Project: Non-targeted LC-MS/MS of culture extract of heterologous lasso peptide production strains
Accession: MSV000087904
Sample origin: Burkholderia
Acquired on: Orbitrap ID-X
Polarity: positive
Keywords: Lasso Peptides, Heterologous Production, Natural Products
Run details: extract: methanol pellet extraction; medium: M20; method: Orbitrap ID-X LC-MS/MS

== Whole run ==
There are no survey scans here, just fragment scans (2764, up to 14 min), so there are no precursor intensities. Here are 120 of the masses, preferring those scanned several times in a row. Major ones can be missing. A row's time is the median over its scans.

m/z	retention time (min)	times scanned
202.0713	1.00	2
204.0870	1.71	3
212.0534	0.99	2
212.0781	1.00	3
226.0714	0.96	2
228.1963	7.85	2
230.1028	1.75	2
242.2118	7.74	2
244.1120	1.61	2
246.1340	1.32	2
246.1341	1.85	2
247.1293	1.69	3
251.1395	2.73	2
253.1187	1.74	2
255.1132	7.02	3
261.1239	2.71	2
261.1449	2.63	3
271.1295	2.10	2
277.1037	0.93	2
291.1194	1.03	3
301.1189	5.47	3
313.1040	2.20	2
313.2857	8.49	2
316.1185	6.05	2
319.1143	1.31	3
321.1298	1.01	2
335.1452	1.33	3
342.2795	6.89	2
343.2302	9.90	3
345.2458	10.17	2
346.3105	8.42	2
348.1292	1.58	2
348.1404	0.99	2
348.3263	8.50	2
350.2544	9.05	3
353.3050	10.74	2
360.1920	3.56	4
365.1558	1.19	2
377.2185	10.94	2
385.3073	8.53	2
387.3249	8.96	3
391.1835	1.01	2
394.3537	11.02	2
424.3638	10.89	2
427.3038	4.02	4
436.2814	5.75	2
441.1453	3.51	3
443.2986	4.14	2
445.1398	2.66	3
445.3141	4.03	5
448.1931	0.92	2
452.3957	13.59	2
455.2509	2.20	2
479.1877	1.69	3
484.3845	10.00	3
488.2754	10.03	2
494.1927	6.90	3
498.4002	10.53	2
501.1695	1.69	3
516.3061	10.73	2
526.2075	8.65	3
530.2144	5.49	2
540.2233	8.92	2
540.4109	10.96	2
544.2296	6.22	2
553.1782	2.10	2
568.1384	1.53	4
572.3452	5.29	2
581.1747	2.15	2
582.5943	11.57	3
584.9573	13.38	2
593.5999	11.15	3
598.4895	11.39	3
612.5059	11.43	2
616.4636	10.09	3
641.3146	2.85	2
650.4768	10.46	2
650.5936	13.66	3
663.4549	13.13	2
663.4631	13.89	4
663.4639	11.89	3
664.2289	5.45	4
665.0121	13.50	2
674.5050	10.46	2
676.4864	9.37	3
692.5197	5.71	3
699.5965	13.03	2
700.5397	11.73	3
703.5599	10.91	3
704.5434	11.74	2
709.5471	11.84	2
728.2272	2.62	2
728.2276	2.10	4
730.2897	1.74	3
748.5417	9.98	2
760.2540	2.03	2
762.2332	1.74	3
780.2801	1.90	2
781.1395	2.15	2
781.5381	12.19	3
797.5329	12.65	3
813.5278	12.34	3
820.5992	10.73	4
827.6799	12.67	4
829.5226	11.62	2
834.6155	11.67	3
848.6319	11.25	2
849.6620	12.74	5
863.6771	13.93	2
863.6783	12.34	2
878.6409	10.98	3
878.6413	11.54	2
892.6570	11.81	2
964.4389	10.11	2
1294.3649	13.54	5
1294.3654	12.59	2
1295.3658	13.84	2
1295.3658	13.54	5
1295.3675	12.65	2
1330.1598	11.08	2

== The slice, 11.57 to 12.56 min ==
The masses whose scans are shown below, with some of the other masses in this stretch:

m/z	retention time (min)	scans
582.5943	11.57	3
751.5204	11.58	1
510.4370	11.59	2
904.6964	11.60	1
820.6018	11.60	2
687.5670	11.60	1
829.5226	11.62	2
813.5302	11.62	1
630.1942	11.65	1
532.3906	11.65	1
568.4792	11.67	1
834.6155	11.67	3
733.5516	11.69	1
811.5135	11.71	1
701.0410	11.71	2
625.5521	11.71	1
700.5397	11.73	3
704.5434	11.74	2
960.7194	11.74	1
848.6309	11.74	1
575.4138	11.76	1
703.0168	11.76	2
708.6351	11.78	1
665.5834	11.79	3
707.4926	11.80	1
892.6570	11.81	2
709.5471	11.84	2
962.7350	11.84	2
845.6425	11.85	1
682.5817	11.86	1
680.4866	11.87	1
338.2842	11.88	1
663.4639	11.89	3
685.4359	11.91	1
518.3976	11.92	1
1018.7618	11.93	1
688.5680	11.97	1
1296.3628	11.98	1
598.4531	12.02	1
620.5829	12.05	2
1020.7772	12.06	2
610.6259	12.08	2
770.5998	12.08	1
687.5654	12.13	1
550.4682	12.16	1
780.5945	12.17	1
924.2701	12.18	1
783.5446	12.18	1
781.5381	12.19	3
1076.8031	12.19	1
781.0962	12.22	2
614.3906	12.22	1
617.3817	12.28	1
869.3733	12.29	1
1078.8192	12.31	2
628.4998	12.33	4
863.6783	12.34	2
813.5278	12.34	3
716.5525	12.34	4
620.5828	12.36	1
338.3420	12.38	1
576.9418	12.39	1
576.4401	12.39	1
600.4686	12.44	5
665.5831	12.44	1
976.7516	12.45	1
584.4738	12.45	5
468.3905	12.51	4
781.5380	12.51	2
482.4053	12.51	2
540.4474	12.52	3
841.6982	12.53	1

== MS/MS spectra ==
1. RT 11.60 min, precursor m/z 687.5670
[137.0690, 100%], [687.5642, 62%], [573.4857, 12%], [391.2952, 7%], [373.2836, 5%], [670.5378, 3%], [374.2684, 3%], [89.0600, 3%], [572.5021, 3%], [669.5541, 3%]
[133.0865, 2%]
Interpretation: C40H76N2NaO5+; most likely C40H76N2O5 as [M+Na]+. No structure assigned. Estimated probability 0.99. Class: Carboxylic acids and derivatives.

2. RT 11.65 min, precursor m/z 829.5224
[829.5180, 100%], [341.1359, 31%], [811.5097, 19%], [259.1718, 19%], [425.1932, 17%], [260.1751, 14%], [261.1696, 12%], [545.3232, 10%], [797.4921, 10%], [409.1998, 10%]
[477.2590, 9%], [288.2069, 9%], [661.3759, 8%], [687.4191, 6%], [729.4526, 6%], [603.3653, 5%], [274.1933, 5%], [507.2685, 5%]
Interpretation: Mass differences fit H2O to 811.5097, CH4O to 797.4921.

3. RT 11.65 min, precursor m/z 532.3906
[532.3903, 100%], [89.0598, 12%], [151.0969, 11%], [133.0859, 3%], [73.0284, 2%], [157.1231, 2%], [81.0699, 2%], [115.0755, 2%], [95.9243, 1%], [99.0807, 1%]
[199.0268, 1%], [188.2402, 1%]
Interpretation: Low-mass fragments fit 133.0859 C6H13O3+, 115.0755 C6H11O2+, 89.0598 C4H9O2+, 81.0699 C6H9+, 73.0284 C3H5O2+. Often a marker: 133.0859 (polyethylene glycol unit), 89.0598 (polyethylene glycol unit); isomers are possible.

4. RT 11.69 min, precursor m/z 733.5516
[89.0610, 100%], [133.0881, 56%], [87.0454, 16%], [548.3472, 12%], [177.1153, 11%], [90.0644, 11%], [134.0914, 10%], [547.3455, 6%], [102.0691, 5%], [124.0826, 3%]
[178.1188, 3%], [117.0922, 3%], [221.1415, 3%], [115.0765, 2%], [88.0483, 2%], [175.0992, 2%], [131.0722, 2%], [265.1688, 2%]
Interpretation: Tentative composition C36H78NO13+. What was isolated is the M+1 isotope of that ion.

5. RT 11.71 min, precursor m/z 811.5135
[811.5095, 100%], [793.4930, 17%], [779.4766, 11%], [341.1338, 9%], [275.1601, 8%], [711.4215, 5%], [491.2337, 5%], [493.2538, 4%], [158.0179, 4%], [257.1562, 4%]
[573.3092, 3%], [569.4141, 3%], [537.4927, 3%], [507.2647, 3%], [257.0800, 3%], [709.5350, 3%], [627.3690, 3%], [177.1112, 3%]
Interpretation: Not annotated.

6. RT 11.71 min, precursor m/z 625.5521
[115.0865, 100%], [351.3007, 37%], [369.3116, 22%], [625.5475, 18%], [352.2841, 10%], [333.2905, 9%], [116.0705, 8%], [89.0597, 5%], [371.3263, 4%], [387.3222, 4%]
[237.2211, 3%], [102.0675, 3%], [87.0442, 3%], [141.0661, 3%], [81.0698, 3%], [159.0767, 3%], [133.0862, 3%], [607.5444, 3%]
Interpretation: Assigned ions: 369.3116 C21H41N2O3+, 351.3007 C21H39N2O2+, 115.0865 C5H11N2O+. Tentatively CCCCCCCCCCCCCCCC(=O)OC(CCCCCCCCCCCCC)CC(=O)NC(CCCN)C(=O)O or a related isomer (C37H72N2O5, [M+H]+). Estimated probability 0.52. Class: Carboxylic acids and derivatives.
Chance of each structure for C37H72N2O5 [M+H]+:
  CCCCCCCCCCCCCCCC(=O)OC(CCCCCCCCCCCCC)CC(=O)NC(CCCN)C(=O)O: 0.42
  CCCCCCCCCCCCCCCC(=O)OC(CCCCCCCC)CCCCCCC(=O)NC(CCCN)C(=O)O: 0.04
  none of these: 0.54

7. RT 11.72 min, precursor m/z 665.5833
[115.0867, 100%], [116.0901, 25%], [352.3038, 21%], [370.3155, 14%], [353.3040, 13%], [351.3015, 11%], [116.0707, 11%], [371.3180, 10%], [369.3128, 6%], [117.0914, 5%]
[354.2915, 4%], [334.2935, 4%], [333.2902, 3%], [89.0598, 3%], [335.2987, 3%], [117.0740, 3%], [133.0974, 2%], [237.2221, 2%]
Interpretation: Fragments: 353.3040 C22H41O3+, 351.3015 C21H39N2O2+, 115.0867 C5H11N2O+. C40H77N2O5+; most likely C40H76N2O5 as [M+H]+. No structure assigned. Estimated probability 0.95. Class: Carboxylic acids and derivatives.
Chance of each structure for C40H76N2O5 [M+H]+:
  CCCCCCCCCCCCCC(CC(=O)NC(CCCN)C(=O)O)OC(=O)CCCCCCCCCC1CC1CCCCCC: 0.10
  CCCCCCCCCC=CCCCCCCCC(=O)OC(CCCCCCCC)CCCCCCC(=O)NC(CCCN)C(=O)O: 0.08
  none of these: 0.82

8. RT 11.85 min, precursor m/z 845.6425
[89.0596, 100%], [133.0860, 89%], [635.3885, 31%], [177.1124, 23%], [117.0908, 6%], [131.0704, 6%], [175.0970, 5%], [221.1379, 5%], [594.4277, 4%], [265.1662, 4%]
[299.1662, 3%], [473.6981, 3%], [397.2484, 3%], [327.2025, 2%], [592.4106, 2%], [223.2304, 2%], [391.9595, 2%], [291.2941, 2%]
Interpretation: Low-mass fragments fit 133.0860 C6H13O3+, 131.0704 C6H11O3+, 117.0908 C6H13O2+, 89.0596 C4H9O2+. Often a marker: 133.0860 (polyethylene glycol unit), 89.0596 (polyethylene glycol unit); isomers are possible.

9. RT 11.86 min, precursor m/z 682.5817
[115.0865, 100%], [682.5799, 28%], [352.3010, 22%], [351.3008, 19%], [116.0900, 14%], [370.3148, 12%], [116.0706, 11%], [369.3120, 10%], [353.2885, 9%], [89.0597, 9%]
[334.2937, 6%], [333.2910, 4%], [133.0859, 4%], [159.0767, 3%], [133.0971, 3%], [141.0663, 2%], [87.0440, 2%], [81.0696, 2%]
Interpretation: Tentatively CCCCCCCCCCCCCC(CC(=O)NC(CCCN)C(=O)O)OC(=O)CC(O)CCCCCCCC1CC1CCCCCC or a related isomer (C40H76N2O6, [M+H]+). Estimated probability 0.51. Class: Carboxylic acids and derivatives. What was isolated is the M+1 isotope of that ion.

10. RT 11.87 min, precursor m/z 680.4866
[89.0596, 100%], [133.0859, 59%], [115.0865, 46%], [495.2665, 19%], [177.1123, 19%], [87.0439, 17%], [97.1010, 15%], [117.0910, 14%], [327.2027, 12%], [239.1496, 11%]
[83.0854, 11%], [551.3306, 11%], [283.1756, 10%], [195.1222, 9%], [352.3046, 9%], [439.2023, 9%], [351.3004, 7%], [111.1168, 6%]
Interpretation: Assigned ions: 239.1496 C10H23O6+, 97.1010 C7H13+, 87.0439 C4H7O2+, 83.0854 C6H11+. Tentative composition C35H71NO9P+. Estimated probability 0.60. Class: Glycerophospholipids.

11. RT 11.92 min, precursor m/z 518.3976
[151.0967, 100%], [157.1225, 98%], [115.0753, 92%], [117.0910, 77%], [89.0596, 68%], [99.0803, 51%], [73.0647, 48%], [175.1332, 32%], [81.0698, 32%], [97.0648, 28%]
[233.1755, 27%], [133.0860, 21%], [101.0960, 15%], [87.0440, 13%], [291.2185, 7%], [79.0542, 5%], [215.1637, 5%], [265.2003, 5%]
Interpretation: Low-mass fragments fit 157.1225 C9H17O2+, 117.0910 C6H13O2+, 115.0753 C6H11O2+, 99.0803 C6H11O+, 89.0596 C4H9O2+. Often a marker: 89.0596 (polyethylene glycol unit); isomers are possible.

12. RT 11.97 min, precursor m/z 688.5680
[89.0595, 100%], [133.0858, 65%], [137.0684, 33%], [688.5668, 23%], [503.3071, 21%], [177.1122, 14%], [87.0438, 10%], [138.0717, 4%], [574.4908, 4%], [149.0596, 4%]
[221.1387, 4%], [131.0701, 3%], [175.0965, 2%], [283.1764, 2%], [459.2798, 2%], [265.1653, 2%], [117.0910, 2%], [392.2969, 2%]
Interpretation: Low-mass fragments fit 133.0858 C6H13O3+, 89.0595 C4H9O2+, 87.0438 C4H7O2+. Often a marker: 133.0858 (polyethylene glycol unit), 89.0595 (polyethylene glycol unit); isomers are possible.

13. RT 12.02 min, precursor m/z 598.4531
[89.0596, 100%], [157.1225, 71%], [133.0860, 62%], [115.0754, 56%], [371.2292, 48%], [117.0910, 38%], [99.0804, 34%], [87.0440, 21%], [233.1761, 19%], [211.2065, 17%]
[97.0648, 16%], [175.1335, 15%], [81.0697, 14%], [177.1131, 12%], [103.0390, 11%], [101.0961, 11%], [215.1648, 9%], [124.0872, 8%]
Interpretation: Tentative composition C30H64NO10+. Estimated probability 0.54.
Chance of each structure for C30H60O10 [M+NH4]+:
  C=CCOCC(C)OCC(C)OCC(C)OCC(C)OCC(C)OCC(C)OCC(C)OCC(C)OCC(C)O (in silico): 0.12
  none of these: 0.88

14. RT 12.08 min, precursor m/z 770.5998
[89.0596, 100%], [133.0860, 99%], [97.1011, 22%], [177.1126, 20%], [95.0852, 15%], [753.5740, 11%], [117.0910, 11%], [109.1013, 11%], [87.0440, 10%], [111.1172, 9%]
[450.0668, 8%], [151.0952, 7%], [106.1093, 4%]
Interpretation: Fragments: 177.1126 C8H17O4+, 133.0860 C6H13O3+, 97.1011 C7H13+, 89.0596 C4H9O2+. C40H84NO12+; most likely C40H80O12 as [M+NH4]+. No structure assigned. Estimated probability 0.96. Class: Organooxygen compounds.
Chance of each structure for C40H80O12 [M+NH4]+:
  CCCCCCCCC=CCCCCCCCCOCCOCCOCCOCCOCCOCCOCCOCCOCCOCCOCCO (in silico): 0.20
  none of these: 0.80

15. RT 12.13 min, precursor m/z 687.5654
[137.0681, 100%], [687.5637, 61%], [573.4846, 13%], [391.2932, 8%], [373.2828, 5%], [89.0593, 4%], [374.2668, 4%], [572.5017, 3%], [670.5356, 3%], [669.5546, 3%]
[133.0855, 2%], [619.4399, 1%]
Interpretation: C40H76N2NaO5+; most likely C40H76N2O5 as [M+Na]+. No structure assigned. Estimated probability 0.99. Class: Carboxylic acids and derivatives.

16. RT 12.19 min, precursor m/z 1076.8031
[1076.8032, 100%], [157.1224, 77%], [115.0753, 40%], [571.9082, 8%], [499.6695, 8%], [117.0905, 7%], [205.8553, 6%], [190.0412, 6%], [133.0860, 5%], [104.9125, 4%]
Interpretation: Low-mass fragments fit 157.1224 C9H17O2+, 133.0860 C6H13O3+, 115.0753 C6H11O2+.

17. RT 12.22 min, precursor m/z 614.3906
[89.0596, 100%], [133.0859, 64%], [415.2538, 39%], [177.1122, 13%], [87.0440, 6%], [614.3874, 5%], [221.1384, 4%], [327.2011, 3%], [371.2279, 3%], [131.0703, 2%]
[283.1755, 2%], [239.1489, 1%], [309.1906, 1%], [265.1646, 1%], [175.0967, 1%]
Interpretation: Low-mass fragments fit 133.0859 C6H13O3+, 89.0596 C4H9O2+, 87.0440 C4H7O2+. Often a marker: 133.0859 (polyethylene glycol unit), 89.0596 (polyethylene glycol unit); isomers are possible. Formula candidates: C32H56NO10+ 0.81. If right, neutral C32H52O10, [M+NH4]+.

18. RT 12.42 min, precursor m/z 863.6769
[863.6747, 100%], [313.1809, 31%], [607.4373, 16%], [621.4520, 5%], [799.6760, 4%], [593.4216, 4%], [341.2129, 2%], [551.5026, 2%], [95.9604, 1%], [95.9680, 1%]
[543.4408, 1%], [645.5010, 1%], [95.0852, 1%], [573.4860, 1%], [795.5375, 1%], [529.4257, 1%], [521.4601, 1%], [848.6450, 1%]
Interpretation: C46H96NaO12+; most likely C23H48O6 as [2M+Na]+. No structure assigned. This ion alone may not settle the call. Estimated probability 0.70.

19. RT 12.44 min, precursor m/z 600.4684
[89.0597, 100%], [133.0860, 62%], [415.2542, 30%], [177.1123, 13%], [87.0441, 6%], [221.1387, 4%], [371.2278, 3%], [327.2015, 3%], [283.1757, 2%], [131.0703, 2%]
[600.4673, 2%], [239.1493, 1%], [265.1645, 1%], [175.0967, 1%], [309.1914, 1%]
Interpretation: [M+NH4]+ of C30H62O10; probably Polidocanol, CCCCCCCCCCCCOCCOCCOCCOCCOCCOCCOCCOCCOCCO or a near isomer. Estimated probability 0.86. Class: Organooxygen compounds.

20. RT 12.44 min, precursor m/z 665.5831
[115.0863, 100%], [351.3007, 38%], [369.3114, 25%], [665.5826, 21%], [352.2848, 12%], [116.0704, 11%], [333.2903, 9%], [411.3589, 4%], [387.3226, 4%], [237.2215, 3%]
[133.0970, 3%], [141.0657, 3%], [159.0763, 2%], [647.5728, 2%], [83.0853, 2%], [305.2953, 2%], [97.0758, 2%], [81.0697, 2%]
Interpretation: Peaks explained: 351.3007 C21H39N2O2+, 115.0863 C5H11N2O+. C40H77N2O5+; most likely C40H76N2O5 as [M+H]+. No structure assigned. Estimated probability 0.94. Class: Carboxylic acids and derivatives.
Chance of each structure for C40H76N2O5 [M+H]+:
  CCCCCCCCCCCCCC(CC(=O)NC(CCCN)C(=O)O)OC(=O)CCCCCCCCCC1CC1CCCCCC: 0.28
  CCCCCCCCCC=CCCCCCCCC(=O)OC(CCCCCCCC)CCCCCCC(=O)NC(CCCN)C(=O)O: 0.15
  none of these: 0.57

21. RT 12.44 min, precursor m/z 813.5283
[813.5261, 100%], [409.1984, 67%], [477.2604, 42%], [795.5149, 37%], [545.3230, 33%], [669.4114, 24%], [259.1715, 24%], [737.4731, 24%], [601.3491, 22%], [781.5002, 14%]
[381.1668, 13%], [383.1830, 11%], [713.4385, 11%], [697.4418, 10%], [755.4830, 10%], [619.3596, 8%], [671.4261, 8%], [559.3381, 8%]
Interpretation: Mass differences fit H2O to 795.5149, CH4O to 781.5002.

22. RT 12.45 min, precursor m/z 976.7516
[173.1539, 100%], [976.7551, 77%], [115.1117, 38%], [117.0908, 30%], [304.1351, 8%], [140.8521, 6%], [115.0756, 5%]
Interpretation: Low-mass fragments fit 173.1539 C10H21O2+, 117.0908 C6H13O2+, 115.1117 C7H15O+.

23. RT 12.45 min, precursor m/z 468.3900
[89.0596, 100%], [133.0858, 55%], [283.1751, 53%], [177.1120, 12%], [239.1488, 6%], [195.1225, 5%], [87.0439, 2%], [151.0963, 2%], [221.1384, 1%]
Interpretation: C24H54NO7+; most likely C24H50O7 as [M+NH4]+. No structure assigned. Estimated probability 0.84. Class: Organooxygen compounds.
Chance of each structure for C24H50O7 [M+NH4]+:
  Hexaethylene glycol monododecyl ether, CCCCCCCCCCCCOCCOCCOCCOCCOCCOCCO: 0.38
  CCCCCCCCCCC(C)OCCOCCOCCOCCOCCOCCO (in silico): 0.05
  none of these: 0.57

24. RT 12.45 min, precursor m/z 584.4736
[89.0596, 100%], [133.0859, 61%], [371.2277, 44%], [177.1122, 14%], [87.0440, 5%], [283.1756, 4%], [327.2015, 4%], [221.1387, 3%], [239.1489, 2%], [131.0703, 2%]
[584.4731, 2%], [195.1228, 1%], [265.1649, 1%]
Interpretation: Peaks explained: 133.0859 C6H13O3+, 89.0596 C4H9O2+. Tentatively CCCCCCCCCCCCCCOCCOCCOCCOCCOCCOCCOCCOCCO or a related isomer (C30H62O9, [M+NH4]+). Estimated probability 0.60. Class: Organooxygen compounds.

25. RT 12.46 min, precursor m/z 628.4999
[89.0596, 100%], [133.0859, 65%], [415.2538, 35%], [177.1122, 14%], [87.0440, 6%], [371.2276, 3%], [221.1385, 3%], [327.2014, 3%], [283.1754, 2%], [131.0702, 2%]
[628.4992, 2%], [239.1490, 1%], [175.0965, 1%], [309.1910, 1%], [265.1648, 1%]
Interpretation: Assigned product ions: 415.2538 C18H39O10+, 133.0859 C6H13O3+, 89.0596 C4H9O2+. Tentatively CCCCCCCCCCCCCCOCCOCCOCCOCCOCCOCCOCCOCCOCCO or a related isomer (C32H66O10, [M+NH4]+). Estimated probability 0.66. Class: Organooxygen compounds.

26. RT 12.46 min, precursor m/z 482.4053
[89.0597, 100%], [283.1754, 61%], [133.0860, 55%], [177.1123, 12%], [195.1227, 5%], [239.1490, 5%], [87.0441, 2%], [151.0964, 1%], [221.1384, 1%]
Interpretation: C25H56NO7+; most likely C25H52O7 as [M+NH4]+. No structure assigned. Estimated probability 0.89. Class: Organooxygen compounds.
Chance of each structure for C25H52O7 [M+NH4]+:
  CCCCCCCCCCCCCOCCOCCOCCOCCOCCOCCO: 0.27
  CCCCCCCCCCCC(C)OCCOCCOCCOCCOCCOCCO (in silico): 0.08
  none of these: 0.65

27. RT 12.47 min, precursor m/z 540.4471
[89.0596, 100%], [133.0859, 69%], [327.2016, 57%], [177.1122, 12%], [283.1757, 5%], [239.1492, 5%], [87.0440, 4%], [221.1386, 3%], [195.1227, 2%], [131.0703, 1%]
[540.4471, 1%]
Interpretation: Fragment formulas: 327.2016 C14H31O8+, 283.1757 C12H27O7+. Tentatively CCCCCCCCCCCCCCOCCOCCOCCOCCOCCOCCOCCO or a related isomer (C28H58O8, [M+NH4]+). Estimated probability 0.61. Class: Organooxygen compounds.

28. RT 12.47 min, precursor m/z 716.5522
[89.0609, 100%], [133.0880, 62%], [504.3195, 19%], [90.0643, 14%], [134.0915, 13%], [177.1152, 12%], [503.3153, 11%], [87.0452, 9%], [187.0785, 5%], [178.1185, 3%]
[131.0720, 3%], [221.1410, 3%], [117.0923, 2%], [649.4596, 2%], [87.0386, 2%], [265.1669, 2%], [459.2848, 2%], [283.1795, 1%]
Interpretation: Tentative composition C36H78NO12+. This scan alone may not settle the call.

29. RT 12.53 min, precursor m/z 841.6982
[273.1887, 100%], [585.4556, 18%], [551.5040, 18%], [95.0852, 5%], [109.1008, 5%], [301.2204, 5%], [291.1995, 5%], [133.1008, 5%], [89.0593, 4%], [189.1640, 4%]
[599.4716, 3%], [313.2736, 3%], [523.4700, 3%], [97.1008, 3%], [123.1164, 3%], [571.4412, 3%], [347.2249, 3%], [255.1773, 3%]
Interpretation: Tentative composition C46H97O12+. This ion alone may not settle the call. Much of the strong signal is not assigned to this ion.

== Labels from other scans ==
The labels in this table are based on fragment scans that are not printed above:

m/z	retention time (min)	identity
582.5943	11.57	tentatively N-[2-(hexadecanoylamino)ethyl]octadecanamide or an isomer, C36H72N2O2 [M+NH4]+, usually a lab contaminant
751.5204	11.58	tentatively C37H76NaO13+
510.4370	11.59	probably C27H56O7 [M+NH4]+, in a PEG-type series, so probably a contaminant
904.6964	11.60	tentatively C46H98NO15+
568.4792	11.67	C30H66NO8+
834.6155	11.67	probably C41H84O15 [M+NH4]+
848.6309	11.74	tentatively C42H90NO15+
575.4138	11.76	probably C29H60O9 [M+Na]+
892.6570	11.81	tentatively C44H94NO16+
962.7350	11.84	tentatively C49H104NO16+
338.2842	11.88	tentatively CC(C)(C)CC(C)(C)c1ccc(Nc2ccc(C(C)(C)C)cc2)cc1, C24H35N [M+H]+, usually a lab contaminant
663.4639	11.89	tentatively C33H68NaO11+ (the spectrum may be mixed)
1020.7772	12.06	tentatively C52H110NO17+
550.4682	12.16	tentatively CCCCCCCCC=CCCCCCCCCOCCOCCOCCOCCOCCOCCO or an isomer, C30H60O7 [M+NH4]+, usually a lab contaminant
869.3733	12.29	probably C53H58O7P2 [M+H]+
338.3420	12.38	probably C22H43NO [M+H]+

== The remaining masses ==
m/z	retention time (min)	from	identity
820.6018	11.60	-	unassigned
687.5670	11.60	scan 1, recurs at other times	probably C40H76N2O5 [M+Na]+ (perhaps background, or a peak's tail)
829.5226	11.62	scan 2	unassigned
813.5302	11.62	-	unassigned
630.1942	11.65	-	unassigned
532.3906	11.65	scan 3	unassigned
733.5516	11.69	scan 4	perhaps an isotope peak of C36H78NO13+
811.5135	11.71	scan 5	unassigned
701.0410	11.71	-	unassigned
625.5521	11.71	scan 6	tentatively CCCCCCCCCCCCCCCC(=O)OC(CCCCCCCCCCCCC)CC(=O)NC(CCCN)C(=O)O or an isomer, C37H72N2O5 [M+H]+
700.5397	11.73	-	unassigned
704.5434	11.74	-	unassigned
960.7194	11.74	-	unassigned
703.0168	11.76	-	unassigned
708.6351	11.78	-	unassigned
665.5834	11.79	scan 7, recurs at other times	probably C40H76N2O5 [M+H]+ (perhaps background, or a peak's tail)
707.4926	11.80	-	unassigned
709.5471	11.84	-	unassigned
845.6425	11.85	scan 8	unassigned
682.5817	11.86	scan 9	perhaps an isotope peak of C40H77N2O6+
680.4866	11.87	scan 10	tentatively C35H71NO9P+
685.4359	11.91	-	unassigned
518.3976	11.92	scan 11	unassigned
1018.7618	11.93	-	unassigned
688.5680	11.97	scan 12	unassigned
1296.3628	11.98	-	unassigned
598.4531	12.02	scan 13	tentatively C30H64NO10+
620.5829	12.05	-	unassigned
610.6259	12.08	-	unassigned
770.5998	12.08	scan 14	probably C40H80O12 [M+NH4]+
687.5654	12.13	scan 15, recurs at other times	probably C40H76N2O5 [M+Na]+ (perhaps background, or a peak's tail)
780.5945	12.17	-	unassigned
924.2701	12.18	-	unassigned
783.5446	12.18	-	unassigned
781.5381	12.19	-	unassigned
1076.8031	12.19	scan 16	unassigned
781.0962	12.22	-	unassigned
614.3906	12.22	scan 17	unassigned
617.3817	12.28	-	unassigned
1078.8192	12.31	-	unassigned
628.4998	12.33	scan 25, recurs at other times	tentatively CCCCCCCCCCCCCCOCCOCCOCCOCCOCCOCCOCCOCCOCCO or an isomer, C32H66O10 [M+NH4]+, usually a lab contaminant (perhaps background, or a peak's tail)
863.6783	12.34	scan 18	probably C23H48O6 [2M+Na]+
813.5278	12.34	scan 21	unassigned
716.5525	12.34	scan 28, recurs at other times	tentatively C36H78NO12+ (perhaps background, or a peak's tail)
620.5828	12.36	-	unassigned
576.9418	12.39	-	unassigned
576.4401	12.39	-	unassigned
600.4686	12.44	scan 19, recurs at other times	likely Polidocanol or an isomer, C30H62O10 [M+NH4]+, usually a lab contaminant (perhaps background, or a peak's tail)
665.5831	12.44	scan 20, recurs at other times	probably C40H76N2O5 [M+H]+ (perhaps background, or a peak's tail)
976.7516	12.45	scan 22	unassigned
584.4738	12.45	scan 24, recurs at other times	tentatively CCCCCCCCCCCCCCOCCOCCOCCOCCOCCOCCOCCOCCO or an isomer, C30H62O9 [M+NH4]+, usually a lab contaminant (perhaps background, or a peak's tail)
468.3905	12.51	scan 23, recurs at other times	probably C24H50O7 [M+NH4]+ (perhaps background, or a peak's tail)
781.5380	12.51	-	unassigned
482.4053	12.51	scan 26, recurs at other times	probably C25H52O7 [M+NH4]+ (perhaps background, or a peak's tail)
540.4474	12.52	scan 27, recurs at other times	tentatively CCCCCCCCCCCCCCOCCOCCOCCOCCOCCOCCOCCO or an isomer, C28H58O8 [M+NH4]+, usually a lab contaminant (perhaps background, or a peak's tail)
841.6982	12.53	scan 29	tentatively C46H97O12+ (the spectrum may be mixed)